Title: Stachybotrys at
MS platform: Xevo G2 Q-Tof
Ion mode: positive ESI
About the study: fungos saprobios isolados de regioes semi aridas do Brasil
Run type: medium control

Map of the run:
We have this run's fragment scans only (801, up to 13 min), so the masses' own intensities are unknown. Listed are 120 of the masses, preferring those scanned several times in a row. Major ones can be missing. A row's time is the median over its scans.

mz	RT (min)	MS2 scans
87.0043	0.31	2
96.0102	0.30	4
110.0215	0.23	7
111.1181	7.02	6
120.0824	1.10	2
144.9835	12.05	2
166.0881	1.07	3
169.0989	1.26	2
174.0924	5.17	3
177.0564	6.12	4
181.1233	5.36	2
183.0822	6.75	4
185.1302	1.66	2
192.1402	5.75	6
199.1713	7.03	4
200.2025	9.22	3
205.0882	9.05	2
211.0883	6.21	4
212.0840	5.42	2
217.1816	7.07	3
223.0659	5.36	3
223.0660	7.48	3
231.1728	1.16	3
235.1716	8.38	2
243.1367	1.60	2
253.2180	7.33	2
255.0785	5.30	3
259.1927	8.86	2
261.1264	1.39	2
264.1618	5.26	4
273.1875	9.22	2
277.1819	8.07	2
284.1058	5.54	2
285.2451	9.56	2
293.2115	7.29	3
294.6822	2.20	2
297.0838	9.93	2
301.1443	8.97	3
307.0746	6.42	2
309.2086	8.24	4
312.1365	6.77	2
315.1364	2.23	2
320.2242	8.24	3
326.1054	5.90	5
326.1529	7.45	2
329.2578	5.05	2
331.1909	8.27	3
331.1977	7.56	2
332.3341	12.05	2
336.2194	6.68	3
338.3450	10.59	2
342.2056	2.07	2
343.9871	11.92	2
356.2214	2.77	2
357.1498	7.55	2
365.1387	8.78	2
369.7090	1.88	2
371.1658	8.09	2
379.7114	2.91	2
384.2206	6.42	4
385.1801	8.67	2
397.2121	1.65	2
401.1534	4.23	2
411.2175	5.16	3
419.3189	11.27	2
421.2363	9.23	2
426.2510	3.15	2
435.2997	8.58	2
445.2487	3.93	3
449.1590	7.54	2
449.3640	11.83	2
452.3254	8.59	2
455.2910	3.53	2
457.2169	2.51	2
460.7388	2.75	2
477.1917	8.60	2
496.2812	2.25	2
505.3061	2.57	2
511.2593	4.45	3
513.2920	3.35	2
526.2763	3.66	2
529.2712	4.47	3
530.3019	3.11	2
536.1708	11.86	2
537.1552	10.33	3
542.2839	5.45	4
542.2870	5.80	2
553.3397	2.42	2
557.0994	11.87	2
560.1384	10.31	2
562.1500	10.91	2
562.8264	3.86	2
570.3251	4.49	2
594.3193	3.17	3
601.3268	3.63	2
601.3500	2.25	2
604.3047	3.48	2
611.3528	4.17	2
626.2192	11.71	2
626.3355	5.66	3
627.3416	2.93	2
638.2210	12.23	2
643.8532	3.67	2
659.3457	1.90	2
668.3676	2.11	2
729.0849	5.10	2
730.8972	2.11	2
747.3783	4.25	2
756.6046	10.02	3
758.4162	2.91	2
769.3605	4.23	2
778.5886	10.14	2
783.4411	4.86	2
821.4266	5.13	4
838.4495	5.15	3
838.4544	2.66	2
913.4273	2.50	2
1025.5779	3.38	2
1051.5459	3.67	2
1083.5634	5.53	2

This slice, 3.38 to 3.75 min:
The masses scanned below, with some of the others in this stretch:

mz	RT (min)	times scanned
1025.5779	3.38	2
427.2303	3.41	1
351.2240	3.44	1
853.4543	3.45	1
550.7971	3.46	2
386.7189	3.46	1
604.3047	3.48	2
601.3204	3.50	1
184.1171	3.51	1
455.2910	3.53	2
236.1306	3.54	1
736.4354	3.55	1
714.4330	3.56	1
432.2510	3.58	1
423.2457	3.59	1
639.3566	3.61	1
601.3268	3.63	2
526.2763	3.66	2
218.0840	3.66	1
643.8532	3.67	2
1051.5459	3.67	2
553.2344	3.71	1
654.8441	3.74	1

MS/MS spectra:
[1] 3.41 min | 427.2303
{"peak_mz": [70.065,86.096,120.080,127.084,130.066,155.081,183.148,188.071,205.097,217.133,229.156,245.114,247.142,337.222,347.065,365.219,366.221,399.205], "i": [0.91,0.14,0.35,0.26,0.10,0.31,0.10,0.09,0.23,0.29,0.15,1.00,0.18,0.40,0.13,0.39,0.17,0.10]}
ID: Ranked ion formulas (unconfirmed): C21H35N2O5S+ 0.13. Low-mass fragments fit 130.066 C9H8N+, 120.080 C8H10N+, 86.096 C5H12N+, 70.065 C4H8N+. Often a marker: 120.080 (phenylalanine immonium), 70.065 (proline immonium); isomers are possible.

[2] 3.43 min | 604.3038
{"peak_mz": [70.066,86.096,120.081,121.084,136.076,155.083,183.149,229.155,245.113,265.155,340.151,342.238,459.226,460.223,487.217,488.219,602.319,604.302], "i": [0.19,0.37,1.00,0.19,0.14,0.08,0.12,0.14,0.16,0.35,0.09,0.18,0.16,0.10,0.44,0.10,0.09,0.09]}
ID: Likely formula C29H41N5O9 ([M+H]+, ion C29H42N5O9+). (p = 0.73).
Assigned peaks:
- 70.066 C4H8N+
- 86.096 C5H12N+
- 120.081 C8H10N+
- 136.076 C8H10NO+
- 183.149 C10H19N2O+
- 229.155 C11H21N2O3+
- 245.113 C10H17N2O5+
- 265.155 C14H21N2O3+
- 342.238 C17H32N3O4+
- 460.223 C27H30N3O4+
- 487.217 C24H31N4O7+
- 604.302 precursor

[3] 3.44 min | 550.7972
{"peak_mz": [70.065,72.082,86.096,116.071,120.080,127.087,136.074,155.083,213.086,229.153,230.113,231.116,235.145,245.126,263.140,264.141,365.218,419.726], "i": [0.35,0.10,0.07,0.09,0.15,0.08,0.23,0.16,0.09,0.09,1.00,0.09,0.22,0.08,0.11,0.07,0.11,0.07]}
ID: Low-mass fragments fit 127.087 C6H11N2O+, 116.071 C5H10NO2+, 86.096 C5H12N+, 72.082 C4H10N+, 70.065 C4H8N+. Often a marker: 70.065 (proline immonium); isomers are possible.

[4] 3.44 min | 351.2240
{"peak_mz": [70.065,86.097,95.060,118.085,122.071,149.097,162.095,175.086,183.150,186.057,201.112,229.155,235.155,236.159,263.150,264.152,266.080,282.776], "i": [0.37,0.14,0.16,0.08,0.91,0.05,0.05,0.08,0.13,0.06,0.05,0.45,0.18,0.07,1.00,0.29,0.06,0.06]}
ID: Low-mass fragments fit 149.097 C10H13O+, 118.085 C5H12NO2+, 95.060 C5H7N2+, 86.097 C5H12N+, 70.065 C4H8N+. Often a marker: 70.065 (proline immonium); isomers are possible.

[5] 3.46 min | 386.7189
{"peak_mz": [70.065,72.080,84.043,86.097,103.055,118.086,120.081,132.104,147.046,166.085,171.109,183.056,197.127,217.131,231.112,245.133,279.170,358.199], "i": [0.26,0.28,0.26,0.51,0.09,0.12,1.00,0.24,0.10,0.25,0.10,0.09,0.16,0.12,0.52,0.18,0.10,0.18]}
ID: Low-mass fragments fit 120.081 C8H10N+, 118.086 C5H12NO2+, 103.055 C8H7+, 86.097 C5H12N+, 72.080 C4H10N+, 70.065 C4H8N+. Often a marker: 120.081 (phenylalanine immonium), 86.097 (leucine or isoleucine immonium), 70.065 (proline immonium); isomers are possible.

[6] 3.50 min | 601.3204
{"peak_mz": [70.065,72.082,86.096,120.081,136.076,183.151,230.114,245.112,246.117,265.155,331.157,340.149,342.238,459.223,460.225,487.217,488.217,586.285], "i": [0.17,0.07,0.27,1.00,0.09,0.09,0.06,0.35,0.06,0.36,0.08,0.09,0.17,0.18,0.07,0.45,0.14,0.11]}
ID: Low-mass fragments fit 136.076 C8H10NO+, 120.081 C8H10N+, 86.096 C5H12N+, 70.065 C4H8N+. Often a marker: 120.081 (phenylalanine immonium), 86.096 (leucine or isoleucine immonium), 70.065 (proline immonium); isomers are possible.

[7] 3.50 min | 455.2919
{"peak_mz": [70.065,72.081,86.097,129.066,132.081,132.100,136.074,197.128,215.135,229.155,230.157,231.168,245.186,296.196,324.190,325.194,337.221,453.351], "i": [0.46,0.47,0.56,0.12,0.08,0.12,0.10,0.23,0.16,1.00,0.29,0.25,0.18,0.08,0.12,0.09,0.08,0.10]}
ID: Low-mass fragments fit 132.081 C9H10N+, 86.097 C5H12N+, 72.081 C4H10N+, 70.065 C4H8N+. Often a marker: 86.097 (leucine or isoleucine immonium), 70.065 (proline immonium); isomers are possible.

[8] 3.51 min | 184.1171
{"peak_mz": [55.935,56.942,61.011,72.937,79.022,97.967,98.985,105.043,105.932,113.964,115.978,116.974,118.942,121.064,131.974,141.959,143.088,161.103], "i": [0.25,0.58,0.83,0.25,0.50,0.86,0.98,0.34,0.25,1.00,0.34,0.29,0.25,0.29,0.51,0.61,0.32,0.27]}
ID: No confident match or formula.

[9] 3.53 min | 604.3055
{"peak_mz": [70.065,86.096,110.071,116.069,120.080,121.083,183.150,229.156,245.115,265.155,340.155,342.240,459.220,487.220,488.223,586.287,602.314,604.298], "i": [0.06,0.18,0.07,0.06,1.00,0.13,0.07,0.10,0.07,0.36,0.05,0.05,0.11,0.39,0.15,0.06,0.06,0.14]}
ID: Likely formula C29H41N5O9 ([M+H]+, ion C29H42N5O9+). (p = 0.74).
Assigned peaks:
- 70.065 C4H8N+
- 86.096 C5H12N+
- 110.071 C5H8N3+
- 120.080 C8H10N+
- 183.150 C10H19N2O+
- 229.156 C11H21N2O3+
- 245.115 C10H17N2O5+
- 265.155 C14H21N2O3+
- 340.155 C20H22NO4+
- 487.220 C24H31N4O7+
- 586.287 C29H40N5O8+ (H2O lost)
- 604.298 precursor

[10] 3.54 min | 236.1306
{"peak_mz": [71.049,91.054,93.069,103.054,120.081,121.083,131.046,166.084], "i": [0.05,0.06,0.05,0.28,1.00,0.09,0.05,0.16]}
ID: Tentatively Phe-C4:0, CCCC(=O)NC(Cc1ccccc1)C(=O)O or a related isomer (C13H17NO3, [M+H]+). This scan alone may not settle the call. (p = 0.65).
Assigned peaks:
- 71.049 C4H7O+
- 91.054 C7H7+
- 93.069 C7H9+
- 103.054 C8H7+
- 120.081 C8H10N+
Chance of each structure for C13H17NO3 [M+H]+:
- Phe-C4:0, CCCC(=O)NC(Cc1ccccc1)C(=O)O: 0.39
- 2-(2-methylpropanoylamino)-3-phenylpropanoic acid, CC(C)C(=O)NC(Cc1ccccc1)C(=O)O: 0.05
- none of these: 0.56

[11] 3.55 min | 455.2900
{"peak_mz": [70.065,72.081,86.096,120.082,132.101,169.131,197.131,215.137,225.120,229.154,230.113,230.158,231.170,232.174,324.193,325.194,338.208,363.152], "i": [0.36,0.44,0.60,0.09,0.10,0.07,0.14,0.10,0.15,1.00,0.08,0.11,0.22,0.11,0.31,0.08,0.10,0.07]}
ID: Ion formula probably C22H39N4O6+. (p = 0.60).
Assigned peaks:
- 70.065 C4H8N+
- 72.081 C4H10N+
- 86.096 C5H12N+
- 120.082 C8H10N+
- 132.101 C6H14NO2+
- 229.154 C11H21N2O3+
- 230.113 C9H16N3O4+
- 231.170 C11H23N2O3+
- 338.208 C17H28N3O4+

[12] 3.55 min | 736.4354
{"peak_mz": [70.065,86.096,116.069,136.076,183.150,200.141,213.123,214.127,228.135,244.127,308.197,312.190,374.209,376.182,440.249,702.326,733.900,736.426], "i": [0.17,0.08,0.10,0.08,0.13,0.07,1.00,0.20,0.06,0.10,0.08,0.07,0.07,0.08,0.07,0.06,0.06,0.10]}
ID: Low-mass fragments fit 136.076 C8H10NO+, 116.069 C5H10NO2+, 86.096 C5H12N+, 70.065 C4H8N+. Often a marker: 70.065 (proline immonium); isomers are possible.

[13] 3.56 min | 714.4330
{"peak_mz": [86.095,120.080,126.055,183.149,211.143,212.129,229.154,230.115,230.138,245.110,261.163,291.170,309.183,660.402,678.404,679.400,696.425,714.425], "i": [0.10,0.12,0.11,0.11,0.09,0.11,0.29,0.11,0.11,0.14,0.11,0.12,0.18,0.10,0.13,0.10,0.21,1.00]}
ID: Losses from the precursor: 2 H2O to 678.404. Low-mass fragments fit 120.080 C8H10N+, 86.095 C5H12N+. Often a marker: 120.080 (phenylalanine immonium), 86.095 (leucine or isoleucine immonium); isomers are possible.

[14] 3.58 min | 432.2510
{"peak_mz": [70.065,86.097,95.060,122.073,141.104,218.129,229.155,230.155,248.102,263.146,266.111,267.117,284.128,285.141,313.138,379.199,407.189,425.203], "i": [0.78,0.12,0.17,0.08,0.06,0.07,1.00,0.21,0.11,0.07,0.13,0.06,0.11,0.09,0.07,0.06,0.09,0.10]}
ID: Low-mass fragments fit 95.060 C5H7N2+, 86.097 C5H12N+, 70.065 C4H8N+. Often a marker: 70.065 (proline immonium); isomers are possible.

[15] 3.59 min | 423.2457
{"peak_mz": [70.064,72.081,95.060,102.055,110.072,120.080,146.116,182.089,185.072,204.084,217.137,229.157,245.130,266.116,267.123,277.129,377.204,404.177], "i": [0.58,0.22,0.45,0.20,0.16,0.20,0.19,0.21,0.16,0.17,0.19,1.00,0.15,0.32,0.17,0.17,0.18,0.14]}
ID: Low-mass fragments fit 120.080 C8H10N+, 102.055 C4H8NO2+, 95.060 C5H7N2+, 72.081 C4H10N+, 70.064 C4H8N+. Often a marker: 120.080 (phenylalanine immonium), 70.064 (proline immonium); isomers are possible.

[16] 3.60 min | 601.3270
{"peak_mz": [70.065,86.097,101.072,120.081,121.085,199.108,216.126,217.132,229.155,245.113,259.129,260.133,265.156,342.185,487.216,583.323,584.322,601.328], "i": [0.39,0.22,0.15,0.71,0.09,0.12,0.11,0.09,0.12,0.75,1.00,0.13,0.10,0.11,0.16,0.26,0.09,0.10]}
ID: Low-mass fragments fit 120.081 C8H10N+, 101.072 C4H9N2O+, 86.097 C5H12N+, 70.065 C4H8N+. Often a marker: 120.081 (phenylalanine immonium), 86.097 (leucine or isoleucine immonium), 70.065 (proline immonium); isomers are possible.

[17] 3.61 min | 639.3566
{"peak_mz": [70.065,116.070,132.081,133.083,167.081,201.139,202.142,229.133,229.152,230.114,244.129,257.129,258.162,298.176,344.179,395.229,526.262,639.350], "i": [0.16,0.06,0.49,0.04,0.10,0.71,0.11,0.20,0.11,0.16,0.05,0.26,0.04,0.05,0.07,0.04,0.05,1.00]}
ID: Ion formula probably C33H47N6O7+. (p = 0.72).
Assigned peaks:
- 70.065 C4H8N+
- 116.070 C5H10NO2+
- 132.081 C9H10N+
- 167.081 C8H11N2O2+
- 201.139 C13H17N2+
- 229.133 C14H17N2O+
- 230.114 C9H16N3O4+
- 244.129 C10H18N3O4+
- 257.129 C15H17N2O2+
- 298.176 C14H24N3O4+
- 395.229 C19H31N4O5+
- 639.350 precursor

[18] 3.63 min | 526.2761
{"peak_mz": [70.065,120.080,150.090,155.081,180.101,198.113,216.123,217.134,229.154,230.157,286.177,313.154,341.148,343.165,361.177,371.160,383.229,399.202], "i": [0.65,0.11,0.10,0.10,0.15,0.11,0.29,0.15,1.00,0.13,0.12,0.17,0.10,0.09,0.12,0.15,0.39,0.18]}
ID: Low-mass fragments fit 120.080 C8H10N+, 70.065 C4H8N+. Often a marker: 70.065 (proline immonium); isomers are possible.

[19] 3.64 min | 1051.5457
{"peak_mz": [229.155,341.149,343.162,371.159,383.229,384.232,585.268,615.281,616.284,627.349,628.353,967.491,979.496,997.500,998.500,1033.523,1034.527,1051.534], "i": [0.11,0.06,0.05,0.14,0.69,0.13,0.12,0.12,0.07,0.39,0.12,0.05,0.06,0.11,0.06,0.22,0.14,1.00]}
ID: Losses from the precursor: H2O to 1033.523, 3 H2O to 997.500.

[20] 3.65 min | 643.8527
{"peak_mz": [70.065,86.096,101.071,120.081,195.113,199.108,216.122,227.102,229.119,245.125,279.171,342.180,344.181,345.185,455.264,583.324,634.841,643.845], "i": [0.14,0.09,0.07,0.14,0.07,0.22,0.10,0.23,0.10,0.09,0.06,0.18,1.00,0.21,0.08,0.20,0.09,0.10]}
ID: Low-mass fragments fit 120.081 C8H10N+, 101.071 C4H9N2O+, 86.096 C5H12N+, 70.065 C4H8N+.

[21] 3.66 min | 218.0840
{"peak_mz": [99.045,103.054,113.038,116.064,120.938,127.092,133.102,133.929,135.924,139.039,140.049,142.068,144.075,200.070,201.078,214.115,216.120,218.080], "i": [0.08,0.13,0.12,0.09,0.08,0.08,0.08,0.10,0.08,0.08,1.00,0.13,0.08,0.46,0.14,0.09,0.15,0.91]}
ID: Likely formula C12H11NO3 ([M+H]+, ion C12H12NO3+). (p = 0.80).
Assigned peaks:
- 99.045 C5H7O2+
- 103.054 C8H7+
- 113.038 C9H5+
- 139.039 C7H7O3+ (C5H5N lost)
- 140.049 C10H6N+ (C2H6O3 lost)
- 200.070 C12H10NO2+ (H2O lost)
- 201.078 C12H11NO2+•
- 218.080 precursor

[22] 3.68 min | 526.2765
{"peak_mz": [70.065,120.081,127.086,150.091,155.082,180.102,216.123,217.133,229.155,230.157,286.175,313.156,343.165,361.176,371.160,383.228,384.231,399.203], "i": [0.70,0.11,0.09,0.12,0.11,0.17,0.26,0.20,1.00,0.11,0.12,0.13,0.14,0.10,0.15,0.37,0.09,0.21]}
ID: Low-mass fragments fit 120.081 C8H10N+, 70.065 C4H8N+. Often a marker: 70.065 (proline immonium); isomers are possible.

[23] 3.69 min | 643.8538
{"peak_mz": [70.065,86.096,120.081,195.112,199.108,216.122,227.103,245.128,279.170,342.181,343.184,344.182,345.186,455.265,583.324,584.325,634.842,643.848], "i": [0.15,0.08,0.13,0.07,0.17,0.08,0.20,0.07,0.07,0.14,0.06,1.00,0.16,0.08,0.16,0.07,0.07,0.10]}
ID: Low-mass fragments fit 120.081 C8H10N+, 86.096 C5H12N+, 70.065 C4H8N+.

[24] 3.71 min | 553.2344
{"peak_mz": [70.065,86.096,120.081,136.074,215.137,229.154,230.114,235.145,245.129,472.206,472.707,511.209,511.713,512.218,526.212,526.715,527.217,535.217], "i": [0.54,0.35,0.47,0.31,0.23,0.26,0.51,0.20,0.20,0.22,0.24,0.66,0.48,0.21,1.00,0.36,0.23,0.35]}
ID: Losses from the precursor: H2O to 535.217. Low-mass fragments fit 120.081 C8H10N+, 86.096 C5H12N+, 70.065 C4H8N+. Often a marker: 120.081 (phenylalanine immonium), 86.096 (leucine or isoleucine immonium), 70.065 (proline immonium); isomers are possible.

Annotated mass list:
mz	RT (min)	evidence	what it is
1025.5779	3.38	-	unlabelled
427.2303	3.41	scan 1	unlabelled
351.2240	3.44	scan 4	unlabelled
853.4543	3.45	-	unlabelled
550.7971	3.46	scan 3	unlabelled
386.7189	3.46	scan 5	unlabelled
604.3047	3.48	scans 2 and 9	probably C29H41N5O9 [M+H]+
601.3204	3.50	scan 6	unlabelled
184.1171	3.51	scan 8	unlabelled
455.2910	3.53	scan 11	tentatively C22H39N4O6+
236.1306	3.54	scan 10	tentatively Phe-C4:0 or an isomer, C13H17NO3 [M+H]+
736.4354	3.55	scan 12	unlabelled
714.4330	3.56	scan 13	unlabelled
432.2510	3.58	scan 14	unlabelled
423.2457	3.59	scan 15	unlabelled
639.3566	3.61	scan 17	tentatively C33H47N6O7+
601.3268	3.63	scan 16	unlabelled
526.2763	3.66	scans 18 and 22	unlabelled
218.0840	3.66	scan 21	probably C12H11NO3 [M+H]+
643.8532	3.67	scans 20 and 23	unlabelled
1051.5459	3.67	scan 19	unlabelled
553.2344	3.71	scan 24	unlabelled
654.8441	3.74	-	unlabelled